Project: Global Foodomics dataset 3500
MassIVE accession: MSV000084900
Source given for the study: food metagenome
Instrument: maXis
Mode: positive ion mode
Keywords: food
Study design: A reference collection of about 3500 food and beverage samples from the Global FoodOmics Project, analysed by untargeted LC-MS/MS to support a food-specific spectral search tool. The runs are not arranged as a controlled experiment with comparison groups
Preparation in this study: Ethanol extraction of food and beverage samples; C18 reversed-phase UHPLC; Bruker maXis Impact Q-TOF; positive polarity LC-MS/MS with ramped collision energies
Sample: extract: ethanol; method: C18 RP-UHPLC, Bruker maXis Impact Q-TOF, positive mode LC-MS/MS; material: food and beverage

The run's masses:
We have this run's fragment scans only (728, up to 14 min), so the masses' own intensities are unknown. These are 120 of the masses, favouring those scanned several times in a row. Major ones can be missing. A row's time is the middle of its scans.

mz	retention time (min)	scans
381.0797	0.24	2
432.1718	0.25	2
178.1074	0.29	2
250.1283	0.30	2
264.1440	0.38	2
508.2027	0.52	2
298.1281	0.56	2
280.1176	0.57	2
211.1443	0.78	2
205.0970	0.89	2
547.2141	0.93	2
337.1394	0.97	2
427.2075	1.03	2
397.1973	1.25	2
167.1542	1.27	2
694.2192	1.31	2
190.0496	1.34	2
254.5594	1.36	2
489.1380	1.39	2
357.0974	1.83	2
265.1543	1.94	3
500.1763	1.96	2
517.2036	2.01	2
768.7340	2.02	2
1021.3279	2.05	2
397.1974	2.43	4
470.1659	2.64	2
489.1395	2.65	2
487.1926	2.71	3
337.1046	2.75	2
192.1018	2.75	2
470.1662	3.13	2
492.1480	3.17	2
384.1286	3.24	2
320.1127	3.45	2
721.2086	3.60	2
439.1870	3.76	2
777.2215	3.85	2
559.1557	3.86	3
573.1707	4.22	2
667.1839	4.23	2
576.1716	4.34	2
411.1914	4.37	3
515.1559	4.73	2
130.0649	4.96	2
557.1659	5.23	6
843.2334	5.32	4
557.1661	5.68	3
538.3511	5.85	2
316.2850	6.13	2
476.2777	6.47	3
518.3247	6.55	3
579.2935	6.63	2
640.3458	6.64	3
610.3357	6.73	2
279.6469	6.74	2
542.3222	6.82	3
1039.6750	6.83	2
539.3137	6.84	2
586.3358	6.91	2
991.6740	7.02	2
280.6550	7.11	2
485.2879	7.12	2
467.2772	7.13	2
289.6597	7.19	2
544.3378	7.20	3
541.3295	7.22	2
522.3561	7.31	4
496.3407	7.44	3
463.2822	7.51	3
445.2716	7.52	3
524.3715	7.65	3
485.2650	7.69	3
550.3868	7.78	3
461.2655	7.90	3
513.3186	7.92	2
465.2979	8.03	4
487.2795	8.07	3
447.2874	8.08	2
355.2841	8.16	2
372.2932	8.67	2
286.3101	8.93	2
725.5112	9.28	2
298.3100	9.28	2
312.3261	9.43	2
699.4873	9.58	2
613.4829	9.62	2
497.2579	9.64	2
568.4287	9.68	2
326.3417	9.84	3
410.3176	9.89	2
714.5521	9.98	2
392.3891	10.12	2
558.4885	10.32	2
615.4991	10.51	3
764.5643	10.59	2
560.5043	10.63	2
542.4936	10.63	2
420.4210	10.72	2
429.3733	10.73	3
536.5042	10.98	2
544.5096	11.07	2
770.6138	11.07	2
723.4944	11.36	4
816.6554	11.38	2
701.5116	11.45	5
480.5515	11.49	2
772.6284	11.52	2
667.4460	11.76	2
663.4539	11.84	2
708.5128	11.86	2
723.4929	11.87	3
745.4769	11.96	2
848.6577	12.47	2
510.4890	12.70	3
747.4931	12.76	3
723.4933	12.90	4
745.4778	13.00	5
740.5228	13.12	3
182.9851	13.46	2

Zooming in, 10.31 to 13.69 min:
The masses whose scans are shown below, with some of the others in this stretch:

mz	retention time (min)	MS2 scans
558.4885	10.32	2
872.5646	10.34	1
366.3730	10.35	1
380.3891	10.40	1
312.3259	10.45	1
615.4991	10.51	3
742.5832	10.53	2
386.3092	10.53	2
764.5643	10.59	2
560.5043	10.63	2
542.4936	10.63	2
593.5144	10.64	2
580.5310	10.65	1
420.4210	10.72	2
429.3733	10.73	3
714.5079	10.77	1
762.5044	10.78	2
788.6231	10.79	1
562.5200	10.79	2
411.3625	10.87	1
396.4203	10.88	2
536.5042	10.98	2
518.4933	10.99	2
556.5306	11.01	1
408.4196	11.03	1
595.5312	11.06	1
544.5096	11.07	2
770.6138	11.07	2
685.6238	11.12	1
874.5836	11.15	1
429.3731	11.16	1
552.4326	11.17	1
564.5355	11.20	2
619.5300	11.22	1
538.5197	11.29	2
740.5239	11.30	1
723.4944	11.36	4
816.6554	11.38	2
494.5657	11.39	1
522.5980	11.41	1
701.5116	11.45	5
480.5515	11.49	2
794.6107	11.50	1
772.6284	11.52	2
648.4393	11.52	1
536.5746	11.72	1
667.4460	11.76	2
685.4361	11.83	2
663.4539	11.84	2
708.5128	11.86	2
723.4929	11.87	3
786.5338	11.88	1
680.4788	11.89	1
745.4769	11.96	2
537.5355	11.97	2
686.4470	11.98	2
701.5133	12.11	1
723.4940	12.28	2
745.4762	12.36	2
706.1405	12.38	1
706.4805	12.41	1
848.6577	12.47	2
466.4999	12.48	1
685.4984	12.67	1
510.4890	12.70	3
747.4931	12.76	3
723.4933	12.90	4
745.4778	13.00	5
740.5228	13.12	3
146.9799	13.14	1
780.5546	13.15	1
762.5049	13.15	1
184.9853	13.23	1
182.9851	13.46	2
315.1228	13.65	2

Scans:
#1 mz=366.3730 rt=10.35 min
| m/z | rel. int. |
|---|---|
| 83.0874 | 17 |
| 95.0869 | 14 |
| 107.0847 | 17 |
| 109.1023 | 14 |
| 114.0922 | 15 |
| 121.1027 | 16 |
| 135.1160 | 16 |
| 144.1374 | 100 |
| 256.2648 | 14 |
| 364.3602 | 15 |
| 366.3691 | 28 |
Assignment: Probably FA 24:1 amide, C24H47NO, as [M+H]+. This scan alone may not settle the call. (p = 0.75).
Fragment ions:
107.0847 = C8H11+
114.0922 = C6H12NO+
135.1160 = C10H15+
144.1374 = C8H18NO+
256.2648 = C16H34NO+
366.3691 = precursor

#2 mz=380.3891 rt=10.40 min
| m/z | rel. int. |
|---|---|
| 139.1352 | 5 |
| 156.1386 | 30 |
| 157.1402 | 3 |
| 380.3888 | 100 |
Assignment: Ion formula C25H50NO+; adduct and structure open. (p = 0.96).
Fragment ions:
156.1386 = C9H18NO+
380.3888 = precursor

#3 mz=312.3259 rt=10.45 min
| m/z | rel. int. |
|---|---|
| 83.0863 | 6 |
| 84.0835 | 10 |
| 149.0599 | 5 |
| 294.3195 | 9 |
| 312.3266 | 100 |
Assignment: Ion formula C20H42NO+; adduct and structure open.

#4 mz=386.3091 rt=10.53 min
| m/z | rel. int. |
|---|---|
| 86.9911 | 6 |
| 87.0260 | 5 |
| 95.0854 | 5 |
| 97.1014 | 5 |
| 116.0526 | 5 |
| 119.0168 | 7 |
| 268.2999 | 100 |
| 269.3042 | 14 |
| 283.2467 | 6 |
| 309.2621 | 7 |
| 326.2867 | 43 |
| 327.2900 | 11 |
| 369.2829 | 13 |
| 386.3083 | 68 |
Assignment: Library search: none. Formula candidates: C22H44NO2S+, score 0.49. Mass differences fit NH3 to 369.2829, C2H4O2 to 326.2867. Fragments with one fitting formula: 95.0854 C7H11+.

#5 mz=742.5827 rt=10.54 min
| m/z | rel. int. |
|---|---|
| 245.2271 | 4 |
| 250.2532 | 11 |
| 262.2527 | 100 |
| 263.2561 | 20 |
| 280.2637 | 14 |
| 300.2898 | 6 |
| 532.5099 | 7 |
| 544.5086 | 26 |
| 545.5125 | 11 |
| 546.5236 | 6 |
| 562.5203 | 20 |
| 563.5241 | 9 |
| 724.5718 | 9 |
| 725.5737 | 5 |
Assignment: Likely formula C42H79NO9 ([M+H]+, ion C42H80NO9+). (p = 1.00).
Fragment ions:
245.2271 = C18H29+
250.2532 = C17H32N+
262.2527 = C18H32N+
280.2637 = C18H34NO+
300.2898 = C18H38NO2+
532.5099 = C35H66NO2+
544.5086 = C36H66NO2+
546.5236 = C36H68NO2+
562.5203 = C36H68NO3+
724.5718 = C42H78NO8+

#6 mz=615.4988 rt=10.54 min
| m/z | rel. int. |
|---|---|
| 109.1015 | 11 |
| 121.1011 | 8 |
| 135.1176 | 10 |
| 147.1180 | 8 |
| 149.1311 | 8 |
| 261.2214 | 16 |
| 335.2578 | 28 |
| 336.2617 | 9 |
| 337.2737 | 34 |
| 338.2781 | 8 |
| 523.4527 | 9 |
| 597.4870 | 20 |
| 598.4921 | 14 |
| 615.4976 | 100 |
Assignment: Tentative composition C39H67O5+.
Fragment ions:
109.1015 = C8H13+
121.1011 = C9H13+
135.1176 = C10H15+
261.2214 = C18H29O+
335.2578 = C21H35O3+
337.2737 = C21H37O3+
523.4527 = C36H59O2+
597.4870 = C39H65O4+
615.4976 = precursor

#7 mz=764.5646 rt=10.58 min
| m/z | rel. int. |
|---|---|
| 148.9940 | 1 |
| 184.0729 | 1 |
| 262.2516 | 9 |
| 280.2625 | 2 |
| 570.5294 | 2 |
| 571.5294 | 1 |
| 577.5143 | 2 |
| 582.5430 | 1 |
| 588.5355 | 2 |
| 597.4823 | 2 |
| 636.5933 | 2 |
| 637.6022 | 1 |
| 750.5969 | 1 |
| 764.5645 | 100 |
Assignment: Appears at about the same time as scan 5, and the two masses fit one molecule, C42H79NO9, as [M+H]+ there and [M+Na]+ here. Lipid HexCer 36:2;O3 (C42H79NO9, [M+Na]+); chains and positions are not fixed. This ion alone may not settle the call. (p = 0.91).
Fragment ions:
571.5294 = C35H71O5+
577.5143 = C35H70NaO4+
582.5430 = C36H72NO4+
597.4823 = C37H66NaO4+
764.5645 = precursor

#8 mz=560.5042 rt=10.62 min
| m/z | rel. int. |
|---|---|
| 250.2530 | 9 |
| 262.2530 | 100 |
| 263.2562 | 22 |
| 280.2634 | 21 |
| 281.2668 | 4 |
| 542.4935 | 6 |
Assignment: A weak lead: Cer 36:4;O2, C36H65NO3, [M+H]+. (p = 0.51).
Fragment ions:
250.2530 = C17H32N+
262.2530 = C18H32N+
280.2634 = C18H34NO+
542.4935 = C36H64NO2+

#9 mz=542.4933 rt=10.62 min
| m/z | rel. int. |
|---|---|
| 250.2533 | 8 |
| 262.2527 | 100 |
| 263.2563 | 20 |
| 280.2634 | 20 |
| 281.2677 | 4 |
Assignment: Appears at about the same time as scan 8, and the two masses fit one molecule, C36H65NO3, as [M+H]+ there and [M+H-H2O]+ here. A weak lead: Cer 36:4;O2, C36H65NO3, [M+H-H2O]+. (p = 0.61).
Fragment ions:
250.2533 = C17H32N+
262.2527 = C18H32N+
280.2634 = C18H34NO+

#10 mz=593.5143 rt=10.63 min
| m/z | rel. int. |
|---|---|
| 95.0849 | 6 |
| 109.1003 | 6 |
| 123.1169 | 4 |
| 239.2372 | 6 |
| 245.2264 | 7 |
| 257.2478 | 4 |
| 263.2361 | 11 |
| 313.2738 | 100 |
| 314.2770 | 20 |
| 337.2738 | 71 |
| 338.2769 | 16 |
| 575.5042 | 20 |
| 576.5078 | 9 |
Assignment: Tentative composition C37H69O5+.
Fragment ions:
95.0849 = C7H11+
109.1003 = C8H13+
123.1169 = C9H15+
239.2372 = C16H31O+
245.2264 = C18H29+
257.2478 = C16H33O2+
263.2361 = C18H31O+
313.2738 = C19H37O3+
337.2738 = C21H37O3+
575.5042 = C37H67O4+

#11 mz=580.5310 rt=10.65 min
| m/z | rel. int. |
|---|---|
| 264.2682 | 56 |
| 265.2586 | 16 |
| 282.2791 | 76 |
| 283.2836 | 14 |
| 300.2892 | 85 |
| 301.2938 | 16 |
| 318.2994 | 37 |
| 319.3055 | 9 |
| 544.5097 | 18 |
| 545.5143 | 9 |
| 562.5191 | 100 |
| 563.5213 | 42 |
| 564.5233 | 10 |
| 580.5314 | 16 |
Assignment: Likely formula C36H69NO4 ([M+H]+, ion C36H70NO4+). (p = 0.99).
Fragment ions:
264.2682 = C18H34N+
282.2791 = C18H36NO+
300.2892 = C18H38NO2+
318.2994 = C18H40NO3+
544.5097 = C36H66NO2+
562.5191 = C36H68NO3+

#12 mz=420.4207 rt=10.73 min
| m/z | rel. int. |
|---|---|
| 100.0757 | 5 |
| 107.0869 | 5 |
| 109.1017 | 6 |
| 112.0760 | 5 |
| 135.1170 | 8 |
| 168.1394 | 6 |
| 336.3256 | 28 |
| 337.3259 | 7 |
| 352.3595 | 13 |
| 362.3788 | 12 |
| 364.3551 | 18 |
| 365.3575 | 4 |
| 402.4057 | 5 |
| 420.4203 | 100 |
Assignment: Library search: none. No confident formula. Mass differences fit C5H8 to 352.3595. Fragments with one fitting formula: 135.1170 C10H15+, 112.0760 C6H10NO+, 109.1017 C8H13+.

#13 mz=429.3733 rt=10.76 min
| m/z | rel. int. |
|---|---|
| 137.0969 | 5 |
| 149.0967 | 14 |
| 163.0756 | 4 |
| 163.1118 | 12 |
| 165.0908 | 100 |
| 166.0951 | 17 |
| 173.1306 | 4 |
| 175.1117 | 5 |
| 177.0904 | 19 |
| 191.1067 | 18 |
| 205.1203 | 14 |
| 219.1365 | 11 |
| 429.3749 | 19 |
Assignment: Ion formula C29H49O2+; adduct and structure open. (p = 0.99). Class: Prenol lipids.
Candidates, with the chance of each:
Cc1c(C)c2c(c(C)c1O)C=CC(C)(CCCC(C)CCCC(C)CCCC(C)C)O2 as [M+H]+, p=0.12
Tocopherylquinone, CC1=C(C)C(=O)C(CCC(C)(O)CCCC(C)CCCC(C)CCCC(C)C)=C(C)C1=O as [M+H-H2O]+, p=0.09
Cc1c(C)c2c(c(C)c1O)CCC(C)(CCCC(C)CCCC(C)CCCC(C)(C)O)O2 as [M+H-H2O]+, p=0.04
13-hydroxy-alpha-tocopherol, Cc1c(C)c2c(c(C)c1O)CCC(C)(CCCC(C)CCCC(C)CCCC(C)CO)O2 as [M+H-H2O]+, p=0.03
not listed, p=0.72
Fragment ions:
137.0969 = C9H13O+
149.0967 = C10H13O+
163.0756 = C10H11O2+
163.1118 = C11H15O+
165.0908 = C10H13O2+
175.1117 = C12H15O+
177.0904 = C11H13O2+
191.1067 = C12H15O2+
429.3749 = precursor

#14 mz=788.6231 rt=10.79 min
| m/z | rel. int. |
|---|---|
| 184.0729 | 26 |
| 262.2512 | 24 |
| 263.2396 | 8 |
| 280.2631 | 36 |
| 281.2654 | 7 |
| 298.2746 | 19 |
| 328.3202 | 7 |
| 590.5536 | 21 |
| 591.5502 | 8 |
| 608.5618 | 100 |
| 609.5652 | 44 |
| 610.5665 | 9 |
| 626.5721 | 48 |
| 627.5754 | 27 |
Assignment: A weak lead: HexCer 38:1;O4, C44H85NO10, [M+H]+. (p = 0.62).
Fragment ions:
280.2631 = C18H34NO+
298.2746 = C18H36NO2+
328.3202 = C20H42NO2+
590.5536 = C38H72NO3+
591.5502 = C42H71O+
608.5618 = C38H74NO4+
626.5721 = C38H76NO5+

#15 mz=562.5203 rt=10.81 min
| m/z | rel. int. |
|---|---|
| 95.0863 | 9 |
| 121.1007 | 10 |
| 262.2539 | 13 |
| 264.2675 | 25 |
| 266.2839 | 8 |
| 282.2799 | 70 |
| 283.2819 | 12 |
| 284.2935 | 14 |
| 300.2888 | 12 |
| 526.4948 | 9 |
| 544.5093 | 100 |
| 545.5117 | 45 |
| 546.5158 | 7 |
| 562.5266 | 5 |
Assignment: A weak lead: Cer 36:3;O2, C36H67NO3, [M+H]+. (p = 0.55).
Fragment ions:
95.0863 = C7H11+
121.1007 = C9H13+
262.2539 = C18H32N+
264.2675 = C18H34N+
266.2839 = C18H36N+
282.2799 = C18H36NO+
284.2935 = C18H38NO+
300.2888 = C18H38NO2+
544.5093 = C36H66NO2+

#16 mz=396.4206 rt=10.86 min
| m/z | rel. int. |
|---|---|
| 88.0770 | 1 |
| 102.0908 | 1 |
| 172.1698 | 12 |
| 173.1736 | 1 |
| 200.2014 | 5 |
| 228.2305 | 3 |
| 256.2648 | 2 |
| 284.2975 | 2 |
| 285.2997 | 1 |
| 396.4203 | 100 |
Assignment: [M+H]+ of C26H53NO; a weak lead is N-octyloctadecanamide, CCCCCCCCCCCCCCCCCC(=O)NCCCCCCCC or something close to it. (p = 0.52).
Candidates for C26H53NO [M+H]+, with the chance of each:
N-octyloctadecanamide, CCCCCCCCCCCCCCCCCC(=O)NCCCCCCCC, p=0.13
N-hexadecyldecanamide, CCCCCCCCCCCCCCCCNC(=O)CCCCCCCCC, p=0.12
16-methyl-N-octylheptadecanamide, CCCCCCCCNC(=O)CCCCCCCCCCCCCCC(C)C, p=0.07
N,N-dioctyldecanamide, CCCCCCCCCC(=O)N(CCCCCCCC)CCCCCCCC, p=0.04
not listed, p=0.64
Fragment ions:
102.0908 = C5H12NO+
172.1698 = C10H22NO+
200.2014 = C12H26NO+
256.2648 = C16H34NO+
396.4203 = precursor

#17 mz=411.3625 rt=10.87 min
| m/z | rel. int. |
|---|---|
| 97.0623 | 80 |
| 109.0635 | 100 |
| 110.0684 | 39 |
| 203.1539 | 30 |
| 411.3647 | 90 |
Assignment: Ion formula C29H47O+; adduct and structure open. This scan alone may not settle the call.

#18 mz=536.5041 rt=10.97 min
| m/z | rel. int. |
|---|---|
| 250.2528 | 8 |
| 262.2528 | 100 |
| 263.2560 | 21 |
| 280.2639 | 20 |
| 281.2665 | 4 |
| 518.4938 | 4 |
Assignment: A weak lead: Cer 34:2;O2, C34H65NO3, [M+H]+. (p = 0.54).
Fragment ions:
250.2528 = C17H32N+
262.2528 = C18H32N+
280.2639 = C18H34NO+
518.4938 = C34H64NO2+

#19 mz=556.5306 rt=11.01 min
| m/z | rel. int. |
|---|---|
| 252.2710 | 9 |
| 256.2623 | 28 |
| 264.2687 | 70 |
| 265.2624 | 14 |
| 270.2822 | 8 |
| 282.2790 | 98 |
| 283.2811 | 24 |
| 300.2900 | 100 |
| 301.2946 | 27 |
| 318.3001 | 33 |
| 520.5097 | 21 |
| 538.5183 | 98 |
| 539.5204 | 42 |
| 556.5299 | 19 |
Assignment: Probably Cer 34:0;O3, C34H69NO4, as [M+H]+. (p = 0.80).
Fragment ions:
256.2623 = C16H34NO+
264.2687 = C18H34N+
282.2790 = C18H36NO+
300.2900 = C18H38NO2+
318.3001 = C18H40NO3+
520.5097 = C34H66NO2+
538.5183 = C34H68NO3+
556.5299 = precursor

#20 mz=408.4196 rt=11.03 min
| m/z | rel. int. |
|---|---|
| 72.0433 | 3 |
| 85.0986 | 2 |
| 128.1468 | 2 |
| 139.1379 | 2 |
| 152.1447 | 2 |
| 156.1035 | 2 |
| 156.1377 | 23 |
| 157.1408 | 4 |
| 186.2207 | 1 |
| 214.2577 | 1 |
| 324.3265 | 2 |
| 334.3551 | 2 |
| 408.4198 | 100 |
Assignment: Tentative composition C27H54NO+. This scan alone may not settle the call. (p = 0.71).
Fragment ions:
156.1377 = C9H18NO+
186.2207 = C12H28N+
324.3265 = C21H42NO+
408.4198 = precursor

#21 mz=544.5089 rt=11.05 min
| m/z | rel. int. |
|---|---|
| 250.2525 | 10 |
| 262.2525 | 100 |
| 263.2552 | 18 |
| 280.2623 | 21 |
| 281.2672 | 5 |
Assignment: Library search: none. Formula candidates: C36H66NO2+, score 0.76. Under C36H66NO2+: assigned product ions: 280.2623 C18H34NO+, 262.2525 C18H32N+, 250.2525 C17H32N+.

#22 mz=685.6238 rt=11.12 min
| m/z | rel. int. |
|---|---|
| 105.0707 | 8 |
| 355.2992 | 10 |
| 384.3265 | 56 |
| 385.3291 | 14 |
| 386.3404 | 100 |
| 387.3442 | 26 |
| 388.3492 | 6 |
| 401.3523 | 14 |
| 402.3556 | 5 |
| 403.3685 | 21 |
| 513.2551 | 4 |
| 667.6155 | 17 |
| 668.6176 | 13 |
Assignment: Tentative composition C44H81N2O3+. (p = 0.59).
Candidates for C44H80N2O3 [M+H]+, with the chance of each:
CCCCCCCCCCCCCCCCCC(=O)NCc1cccc(CNC(=O)CCCCCCCCCCC(O)CCCCCC)c1, p=0.26
not listed, p=0.74
Fragment ions:
105.0707 = C8H9+
355.2992 = C25H39O+
384.3265 = C26H42NO+
386.3404 = C26H44NO+
401.3523 = C26H45N2O+
403.3685 = C26H47N2O+
667.6155 = C44H79N2O2+

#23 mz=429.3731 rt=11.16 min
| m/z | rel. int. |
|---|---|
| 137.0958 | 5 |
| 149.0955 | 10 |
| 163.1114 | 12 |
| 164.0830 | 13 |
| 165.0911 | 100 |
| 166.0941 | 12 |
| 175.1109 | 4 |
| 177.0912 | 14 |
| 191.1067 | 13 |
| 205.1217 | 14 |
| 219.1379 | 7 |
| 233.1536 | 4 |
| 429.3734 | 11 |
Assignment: Likely formula C29H48O2 ([M+H]+, ion C29H49O2+). (p = 0.74).
Fragment ions:
137.0958 = C9H13O+
149.0955 = C10H13O+
163.1114 = C11H15O+
164.0830 = C10H12O2+•
165.0911 = C10H13O2+
175.1109 = C12H15O+
177.0912 = C11H13O2+
191.1067 = C12H15O2+
205.1217 = C13H17O2+
219.1379 = C14H19O2+
233.1536 = C15H21O2+
429.3734 = precursor

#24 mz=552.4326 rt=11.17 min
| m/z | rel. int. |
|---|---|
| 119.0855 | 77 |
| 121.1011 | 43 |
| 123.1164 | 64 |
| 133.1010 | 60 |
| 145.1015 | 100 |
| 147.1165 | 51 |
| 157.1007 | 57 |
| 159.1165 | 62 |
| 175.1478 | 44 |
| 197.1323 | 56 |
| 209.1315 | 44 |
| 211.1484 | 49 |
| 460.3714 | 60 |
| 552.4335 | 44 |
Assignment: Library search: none. No confident formula. Fragments with one fitting formula: 159.1165 C12H15+, 157.1007 C12H13+, 147.1165 C11H15+, 145.1015 C11H13+, 133.1010 C10H13+, 123.1164 C9H15+, 121.1011 C9H13+, 119.0855 C9H11+.

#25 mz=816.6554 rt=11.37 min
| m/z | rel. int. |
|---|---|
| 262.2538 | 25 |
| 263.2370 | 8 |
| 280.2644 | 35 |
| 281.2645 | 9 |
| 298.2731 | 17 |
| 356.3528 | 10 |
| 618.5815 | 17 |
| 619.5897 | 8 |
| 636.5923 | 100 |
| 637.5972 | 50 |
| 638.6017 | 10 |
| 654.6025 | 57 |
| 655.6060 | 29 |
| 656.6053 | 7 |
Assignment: A weak lead: HexCer 40:1;O4, C46H89NO10, [M+H]+. (p = 0.67).
Fragment ions:
262.2538 = C18H32N+
263.2370 = C18H31O+
280.2644 = C18H34NO+
298.2731 = C18H36NO2+
356.3528 = C22H46NO2+
618.5815 = C40H76NO3+
636.5923 = C40H78NO4+
654.6025 = C40H80NO5+
655.6060 = C44H79O3+

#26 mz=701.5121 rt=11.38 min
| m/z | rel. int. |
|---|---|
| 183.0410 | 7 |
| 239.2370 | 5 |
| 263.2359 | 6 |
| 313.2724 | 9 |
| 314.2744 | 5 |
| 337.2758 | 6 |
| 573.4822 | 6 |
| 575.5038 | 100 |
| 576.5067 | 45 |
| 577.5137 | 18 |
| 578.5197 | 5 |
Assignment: [M+H]+ of C39H73O8P; a weak lead is 1-palmitoyl-2-linoleoyl-glycero-3-phosphoethanol, CCCCCC=CCC=CCCCCCCCC(=O)OC(COC(=O)CCCCCCCCCCCCCCC)COP(=O)(O)OCC or something close to it. (p = 0.55). Class: Glycerophospholipids.
Fragment ions:
183.0410 = C5H12O5P+
239.2370 = C16H31O+
263.2359 = C18H31O+
313.2724 = C19H37O3+
575.5038 = C37H67O4+

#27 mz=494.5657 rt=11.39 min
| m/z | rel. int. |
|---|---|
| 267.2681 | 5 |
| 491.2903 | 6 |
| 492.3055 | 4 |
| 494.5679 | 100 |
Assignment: Tentative composition C34H72N+.

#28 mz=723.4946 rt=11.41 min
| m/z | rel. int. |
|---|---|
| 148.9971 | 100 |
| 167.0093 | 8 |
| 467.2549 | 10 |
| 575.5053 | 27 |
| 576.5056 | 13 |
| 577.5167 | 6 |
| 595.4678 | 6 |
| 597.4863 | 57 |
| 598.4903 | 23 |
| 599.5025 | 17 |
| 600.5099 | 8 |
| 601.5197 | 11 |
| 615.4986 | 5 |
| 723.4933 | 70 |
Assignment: [M+Na]+ of C39H73O8P; a weak lead is CCCCCC=CCC=CCCCCCCCC(=O)OCC(COP(=O)(O)OCC)OC(=O)CCCCCCCCCCCCCCC or something close to it. (p = 0.53).
Fragment ions:
148.9971 = C2H7NaO4P+
467.2549 = C23H41NaO6P+
575.5053 = C37H67O4+
599.5025 = C37H68NaO4+
601.5197 = C37H70NaO4+
723.4933 = precursor

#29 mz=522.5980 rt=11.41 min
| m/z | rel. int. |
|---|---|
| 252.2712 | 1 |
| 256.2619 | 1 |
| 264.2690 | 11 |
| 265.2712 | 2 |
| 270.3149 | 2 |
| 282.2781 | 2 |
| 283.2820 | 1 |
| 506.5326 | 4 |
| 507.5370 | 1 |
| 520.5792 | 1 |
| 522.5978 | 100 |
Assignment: Ion formula C36H76N+; adduct and structure open. This scan alone may not settle the call.

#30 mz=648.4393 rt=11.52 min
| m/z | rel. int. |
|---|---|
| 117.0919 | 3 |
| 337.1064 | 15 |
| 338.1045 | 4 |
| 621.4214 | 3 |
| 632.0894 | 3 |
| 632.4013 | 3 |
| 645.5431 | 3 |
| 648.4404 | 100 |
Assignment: Tentative composition C39H63NNaO3S+. This scan alone may not settle the call.

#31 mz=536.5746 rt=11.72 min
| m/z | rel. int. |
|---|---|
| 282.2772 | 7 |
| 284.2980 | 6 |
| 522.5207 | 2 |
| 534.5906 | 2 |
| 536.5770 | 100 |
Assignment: Tentative composition C36H74NO+. This scan alone may not settle the call.

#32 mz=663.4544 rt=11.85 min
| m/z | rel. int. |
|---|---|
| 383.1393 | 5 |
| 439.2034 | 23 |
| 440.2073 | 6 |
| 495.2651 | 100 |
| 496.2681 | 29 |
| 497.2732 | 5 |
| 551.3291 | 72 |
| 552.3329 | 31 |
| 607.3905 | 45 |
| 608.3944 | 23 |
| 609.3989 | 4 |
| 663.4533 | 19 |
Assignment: Level 2: Tris(2,4-di-tert-butylphenyl)phosphate | C42H63O4P | [M+H]+ | CC(C)(C)c1ccc(OP(=O)(Oc2ccc(C(C)(C)C)cc2C(C)(C)C)Oc2ccc(C(C)(C)C)cc2C(C)(C)C)c(C(C)(C)C)c1.
Fragment ions:
383.1393 = C22H24O4P+
439.2034 = C26H32O4P+
495.2651 = C30H40O4P+
551.3291 = C34H48O4P+
607.3905 = C38H56O4P+
663.4533 = precursor

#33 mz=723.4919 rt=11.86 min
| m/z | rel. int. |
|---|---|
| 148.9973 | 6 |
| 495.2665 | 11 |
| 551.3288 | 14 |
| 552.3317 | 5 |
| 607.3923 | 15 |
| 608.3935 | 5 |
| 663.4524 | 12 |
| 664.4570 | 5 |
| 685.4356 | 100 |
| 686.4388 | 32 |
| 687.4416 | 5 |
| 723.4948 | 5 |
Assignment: Tentative composition C39H73NaO8P+. This scan alone may not settle the call. Some main peaks are unassigned, so the spectrum may be mixed.

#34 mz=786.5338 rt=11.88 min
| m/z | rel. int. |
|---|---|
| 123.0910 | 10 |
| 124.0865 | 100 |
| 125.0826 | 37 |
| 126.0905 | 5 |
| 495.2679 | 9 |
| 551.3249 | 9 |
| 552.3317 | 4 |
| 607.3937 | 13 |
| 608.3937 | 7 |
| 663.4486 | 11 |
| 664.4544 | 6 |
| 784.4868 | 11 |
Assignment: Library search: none. No confident formula. Fragments with one fitting formula: 124.0865 C6H10N3+, 123.0910 C7H11N2+.

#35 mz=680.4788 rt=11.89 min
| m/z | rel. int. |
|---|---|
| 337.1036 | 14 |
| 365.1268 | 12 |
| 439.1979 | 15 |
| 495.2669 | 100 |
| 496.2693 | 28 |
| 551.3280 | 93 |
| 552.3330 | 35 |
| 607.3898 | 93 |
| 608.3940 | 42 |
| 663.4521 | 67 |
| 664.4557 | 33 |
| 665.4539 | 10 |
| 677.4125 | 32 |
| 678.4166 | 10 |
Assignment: Appears at about the same time as scan 32, and together they fit one molecule, C42H63O4P, as [M+H]+ there and [M+NH4]+ here. [M+NH4]+ of C42H63O4P, probably Tris(2,4-di-tert-butylphenyl)phosphate, CC(C)(C)c1ccc(OP(=O)(Oc2ccc(C(C)(C)C)cc2C(C)(C)C)Oc2ccc(C(C)(C)C)cc2C(C)(C)C)c(C(C)(C)C)c1. (p = 0.79).
Candidates for C42H63O4P [M+NH4]+, with the chance of each:
Tris(2,4-di-tert-butylphenyl)phosphate, CC(C)(C)c1ccc(OP(=O)(Oc2ccc(C(C)(C)C)cc2C(C)(C)C)Oc2ccc(C(C)(C)C)cc2C(C)(C)C)c(C(C)(C)C)c1, p=0.79
not listed, p=0.21
Fragment ions:
495.2669 = C30H40O4P+
551.3280 = C34H48O4P+
607.3898 = C38H56O4P+
663.4521 = C42H64O4P+

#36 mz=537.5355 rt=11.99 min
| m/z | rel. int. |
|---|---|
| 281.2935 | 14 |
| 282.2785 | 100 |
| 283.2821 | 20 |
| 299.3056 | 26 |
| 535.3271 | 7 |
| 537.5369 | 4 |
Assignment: [M+H]+ of C34H68N2O2; a weak lead is N-[2-(hexadecanoylamino)ethyl]hexadecanamide, CCCCCCCCCCCCCCCC(=O)NCCNC(=O)CCCCCCCCCCCCCCC or something close to it. This scan alone may not settle the call. (p = 0.60).
Fragment ions:
282.2785 = C18H36NO+
299.3056 = C18H39N2O+
537.5369 = precursor

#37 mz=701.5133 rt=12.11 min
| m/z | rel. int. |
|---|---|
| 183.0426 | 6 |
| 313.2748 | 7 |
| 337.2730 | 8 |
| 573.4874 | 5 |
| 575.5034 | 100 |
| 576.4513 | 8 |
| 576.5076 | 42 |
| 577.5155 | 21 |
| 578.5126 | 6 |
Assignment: [M+H]+ of C39H73O8P; a weak lead is 1-palmitoyl-2-linoleoyl-glycero-3-phosphoethanol, CCCCCC=CCC=CCCCCCCCC(=O)OC(COC(=O)CCCCCCCCCCCCCCC)COP(=O)(O)OCC or something close to it. (p = 0.54).
Fragment ions:
183.0426 = C5H12O5P+
313.2748 = C19H37O3+
337.2730 = C21H37O3+
573.4874 = C37H65O4+
575.5034 = C37H67O4+

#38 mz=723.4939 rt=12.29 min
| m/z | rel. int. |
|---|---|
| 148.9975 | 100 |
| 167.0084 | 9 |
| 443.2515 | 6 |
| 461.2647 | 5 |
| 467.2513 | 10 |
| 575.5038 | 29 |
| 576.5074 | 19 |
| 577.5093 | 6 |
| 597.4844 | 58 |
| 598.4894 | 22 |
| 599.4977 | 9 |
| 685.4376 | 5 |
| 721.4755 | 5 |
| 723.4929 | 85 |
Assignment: [M+Na]+ of C39H73O8P; a weak lead is CCCCCC=CCC=CCCCCCCCC(=O)OCC(COP(=O)(O)OCC)OC(=O)CCCCCCCCCCCCCCC or something close to it. (p = 0.53). Class: Glycerophospholipids.
Fragment ions:
148.9975 = C2H7NaO4P+
167.0084 = C2H9NaO5P+
443.2515 = C21H41NaO6P+
467.2513 = C23H41NaO6P+
599.4977 = C37H68NaO4+
723.4929 = precursor

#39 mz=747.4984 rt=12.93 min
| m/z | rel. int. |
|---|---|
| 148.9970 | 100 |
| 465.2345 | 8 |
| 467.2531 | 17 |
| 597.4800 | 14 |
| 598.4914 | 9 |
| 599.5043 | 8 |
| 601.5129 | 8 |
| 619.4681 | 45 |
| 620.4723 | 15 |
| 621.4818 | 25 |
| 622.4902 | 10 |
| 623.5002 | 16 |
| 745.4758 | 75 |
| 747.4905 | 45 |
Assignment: Likely formula C41H73O8P ([M+Na]+, ion C41H73NaO8P+).

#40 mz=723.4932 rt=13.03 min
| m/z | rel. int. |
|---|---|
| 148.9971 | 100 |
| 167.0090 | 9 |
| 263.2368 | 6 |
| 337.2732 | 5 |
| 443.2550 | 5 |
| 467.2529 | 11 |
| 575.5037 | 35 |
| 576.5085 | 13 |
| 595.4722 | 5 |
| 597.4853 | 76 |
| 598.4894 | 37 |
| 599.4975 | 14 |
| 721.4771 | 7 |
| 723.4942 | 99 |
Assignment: [M+Na]+ of C39H73O8P; a weak lead is CCCCCC=CCC=CCCCCCCCC(=O)OCC(COP(=O)(O)OCC)OC(=O)CCCCCCCCCCCCCCC or something close to it. (p = 0.53).
Fragment ions:
148.9971 = C2H7NaO4P+
263.2368 = C18H31O+
467.2529 = C23H41NaO6P+
723.4942 = precursor

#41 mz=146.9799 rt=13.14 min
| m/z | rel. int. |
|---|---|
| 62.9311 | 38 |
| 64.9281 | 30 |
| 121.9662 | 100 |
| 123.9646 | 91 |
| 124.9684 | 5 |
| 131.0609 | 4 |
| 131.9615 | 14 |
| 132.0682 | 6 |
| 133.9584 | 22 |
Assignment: Reads as inorganic or metal-containing ion. (p = 0.80)

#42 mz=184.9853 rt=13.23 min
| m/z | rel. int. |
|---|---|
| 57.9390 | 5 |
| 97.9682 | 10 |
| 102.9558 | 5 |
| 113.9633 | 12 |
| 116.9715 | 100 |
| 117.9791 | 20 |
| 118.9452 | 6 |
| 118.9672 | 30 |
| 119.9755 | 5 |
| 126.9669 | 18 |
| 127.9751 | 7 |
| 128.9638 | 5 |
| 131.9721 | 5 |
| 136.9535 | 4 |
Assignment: Reads as inorganic or metal-containing ion. (p = 0.80)

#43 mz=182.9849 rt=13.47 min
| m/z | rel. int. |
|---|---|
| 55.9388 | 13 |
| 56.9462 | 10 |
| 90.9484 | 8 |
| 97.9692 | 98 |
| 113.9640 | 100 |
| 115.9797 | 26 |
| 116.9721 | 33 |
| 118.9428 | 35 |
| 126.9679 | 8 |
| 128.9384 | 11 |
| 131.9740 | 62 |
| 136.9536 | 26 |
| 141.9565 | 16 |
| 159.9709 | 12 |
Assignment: Reads as inorganic or metal-containing ion. (p = 0.80)

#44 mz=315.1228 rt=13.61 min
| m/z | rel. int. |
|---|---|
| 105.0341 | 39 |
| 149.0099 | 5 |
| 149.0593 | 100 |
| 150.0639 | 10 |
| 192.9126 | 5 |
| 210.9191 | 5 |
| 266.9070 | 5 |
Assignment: Likely Diethylene glycol dibenzoate, O=C(OCCOCCOC(=O)c1ccccc1)c1ccccc1 or a close isomer (C18H18O5, [M+H]+). (p = 0.88).
Candidates for C18H18O5 [M+H]+, with the chance of each:
Diethylene glycol dibenzoate, O=C(OCCOCCOC(=O)c1ccccc1)c1ccccc1, p=0.42
not listed, p=0.58
Fragment ions:
105.0341 = C7H5O+
149.0593 = C9H9O2+

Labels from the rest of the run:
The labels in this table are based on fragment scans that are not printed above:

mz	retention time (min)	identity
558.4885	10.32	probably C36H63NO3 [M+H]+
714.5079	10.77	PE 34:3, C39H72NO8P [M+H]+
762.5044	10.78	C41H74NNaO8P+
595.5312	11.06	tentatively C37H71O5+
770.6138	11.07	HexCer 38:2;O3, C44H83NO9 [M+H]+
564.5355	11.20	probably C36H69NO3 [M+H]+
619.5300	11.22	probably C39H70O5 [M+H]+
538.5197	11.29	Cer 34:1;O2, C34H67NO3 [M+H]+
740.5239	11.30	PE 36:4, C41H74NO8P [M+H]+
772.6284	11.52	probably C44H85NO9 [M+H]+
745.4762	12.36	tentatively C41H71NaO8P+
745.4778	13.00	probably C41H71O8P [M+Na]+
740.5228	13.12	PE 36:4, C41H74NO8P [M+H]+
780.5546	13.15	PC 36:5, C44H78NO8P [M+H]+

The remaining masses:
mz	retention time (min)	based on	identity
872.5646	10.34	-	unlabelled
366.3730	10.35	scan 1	likely FA 24:1 amide, C24H47NO [M+H]+, usually a lab contaminant
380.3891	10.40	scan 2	C25H50NO+
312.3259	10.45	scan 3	probably C20H42NO+
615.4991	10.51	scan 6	tentatively C39H67O5+
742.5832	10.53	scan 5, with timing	probably [M+H]+ of the molecule that gives 764.5643 (likely HexCer 36:2;O3)
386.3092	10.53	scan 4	unlabelled
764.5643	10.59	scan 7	likely HexCer 36:2;O3, C42H79NO9 [M+Na]+
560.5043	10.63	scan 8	tentatively Cer 36:4;O2, C36H65NO3 [M+H]+
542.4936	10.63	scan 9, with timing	probably [M+H-H2O]+ of the molecule that gives 560.5043 (tentatively Cer 36:4;O2)
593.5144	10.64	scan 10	tentatively C37H69O5+
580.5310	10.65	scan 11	probably C36H69NO4 [M+H]+
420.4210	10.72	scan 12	unlabelled
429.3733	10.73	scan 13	C29H49O2+
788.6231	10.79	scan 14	tentatively HexCer 38:1;O4, C44H85NO10 [M+H]+
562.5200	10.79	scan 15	tentatively Cer 36:3;O2, C36H67NO3 [M+H]+
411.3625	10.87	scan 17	probably C29H47O+
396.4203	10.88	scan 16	tentatively N-octyloctadecanamide or an isomer, C26H53NO [M+H]+, usually a lab contaminant
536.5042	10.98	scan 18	tentatively Cer 34:2;O2, C34H65NO3 [M+H]+
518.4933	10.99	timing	probably [M+H-H2O]+ of the molecule that gives 536.5042 (tentatively Cer 34:2;O2)
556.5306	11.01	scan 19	likely Cer 34:0;O3, C34H69NO4 [M+H]+
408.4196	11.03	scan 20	tentatively C27H54NO+
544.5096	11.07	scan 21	unlabelled
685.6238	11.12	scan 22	tentatively C44H81N2O3+
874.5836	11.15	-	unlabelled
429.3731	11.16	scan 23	probably C29H48O2 [M+H]+
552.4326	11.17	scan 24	unlabelled
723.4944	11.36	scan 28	tentatively CCCCCC=CCC=CCCCCCCCC(=O)OCC(COP(=O)(O)OCC)OC(=O)CCCCCCCCCCCCCCC or an isomer, C39H73O8P [M+Na]+
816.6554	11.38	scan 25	tentatively HexCer 40:1;O4, C46H89NO10 [M+H]+
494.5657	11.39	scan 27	tentatively C34H72N+
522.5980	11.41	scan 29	probably C36H76N+
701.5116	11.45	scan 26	tentatively 1-palmitoyl-2-linoleoyl-glycero-3-phosphoethanol or an isomer, C39H73O8P [M+H]+
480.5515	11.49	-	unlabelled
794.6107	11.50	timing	probably [M+Na]+ of the molecule that gives 772.6284 (C44H85NO9)
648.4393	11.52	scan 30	tentatively C39H63NNaO3S+
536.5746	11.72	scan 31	tentatively C36H74NO+
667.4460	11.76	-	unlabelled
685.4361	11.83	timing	probably [M+Na]+ of the molecule that gives 663.4539 (putatively Tris(2,4-di-tert-butylphenyl)phosphate), usually a lab contaminant
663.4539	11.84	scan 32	putatively Tris(2,4-di-tert-butylphenyl)phosphate, C42H63O4P [M+H]+, usually a lab contaminant
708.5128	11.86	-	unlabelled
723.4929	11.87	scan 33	tentatively C39H73NaO8P+ (the spectrum may be mixed)
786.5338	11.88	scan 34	unlabelled
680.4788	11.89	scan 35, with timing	probably [M+NH4]+ of the molecule that gives 663.4539 (putatively Tris(2,4-di-tert-butylphenyl)phosphate), usually a lab contaminant
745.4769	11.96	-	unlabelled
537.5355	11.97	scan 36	tentatively N-[2-(hexadecanoylamino)ethyl]hexadecanamide or an isomer, C34H68N2O2 [M+H]+, usually a lab contaminant
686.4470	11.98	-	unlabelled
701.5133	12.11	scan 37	tentatively 1-palmitoyl-2-linoleoyl-glycero-3-phosphoethanol or an isomer, C39H73O8P [M+H]+
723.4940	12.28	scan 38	tentatively CCCCCC=CCC=CCCCCCCCC(=O)OCC(COP(=O)(O)OCC)OC(=O)CCCCCCCCCCCCCCC or an isomer, C39H73O8P [M+Na]+
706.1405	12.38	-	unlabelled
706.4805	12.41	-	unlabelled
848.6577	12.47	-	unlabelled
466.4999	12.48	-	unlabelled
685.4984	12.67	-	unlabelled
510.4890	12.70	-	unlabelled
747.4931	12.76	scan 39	probably C41H73O8P [M+Na]+
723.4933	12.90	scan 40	tentatively CCCCCC=CCC=CCCCCCCCC(=O)OCC(COP(=O)(O)OCC)OC(=O)CCCCCCCCCCCCCCC or an isomer, C39H73O8P [M+Na]+
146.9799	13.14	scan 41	probably an inorganic or metal-containing ion
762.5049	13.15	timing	probably [M+Na]+ of the molecule that gives 740.5228 (PE 36:4)
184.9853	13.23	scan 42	probably an inorganic or metal-containing ion
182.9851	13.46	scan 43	probably an inorganic or metal-containing ion
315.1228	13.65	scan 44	likely Diethylene glycol dibenzoate or an isomer, C18H18O5 [M+H]+, usually a lab contaminant

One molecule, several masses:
- At 10.59 min, 2 masses probably come from one molecule, likely HexCer 36:2;O3 (C42H79NO9): 764.5643 [M+Na]+ and 742.5832 [M+H]+.
- At 10.63 min, 2 masses probably come from one molecule, tentatively Cer 36:4;O2 (C36H65NO3): 560.5043 [M+H]+ and 542.4936 [M+H-H2O]+.
- At 10.98 min, 2 masses probably come from one molecule, tentatively Cer 34:2;O2 (C34H65NO3): 536.5042 [M+H]+ and 518.4933 [M+H-H2O]+.
- At 11.52 min, 2 masses probably come from one molecule, C44H85NO9: 772.6284 [M+H]+ and 794.6107 [M+Na]+.
- At 11.84 min, 3 masses probably come from one molecule, putatively Tris(2,4-di-tert-butylphenyl)phosphate (C42H63O4P), usually a lab contaminant: 663.4539 [M+H]+, 685.4361 [M+Na]+ and 680.4788 [M+NH4]+.
- At 13.12 min, 2 masses probably come from one molecule, PE 36:4 (C41H74NO8P): 740.5228 [M+H]+ and 762.5049 [M+Na]+.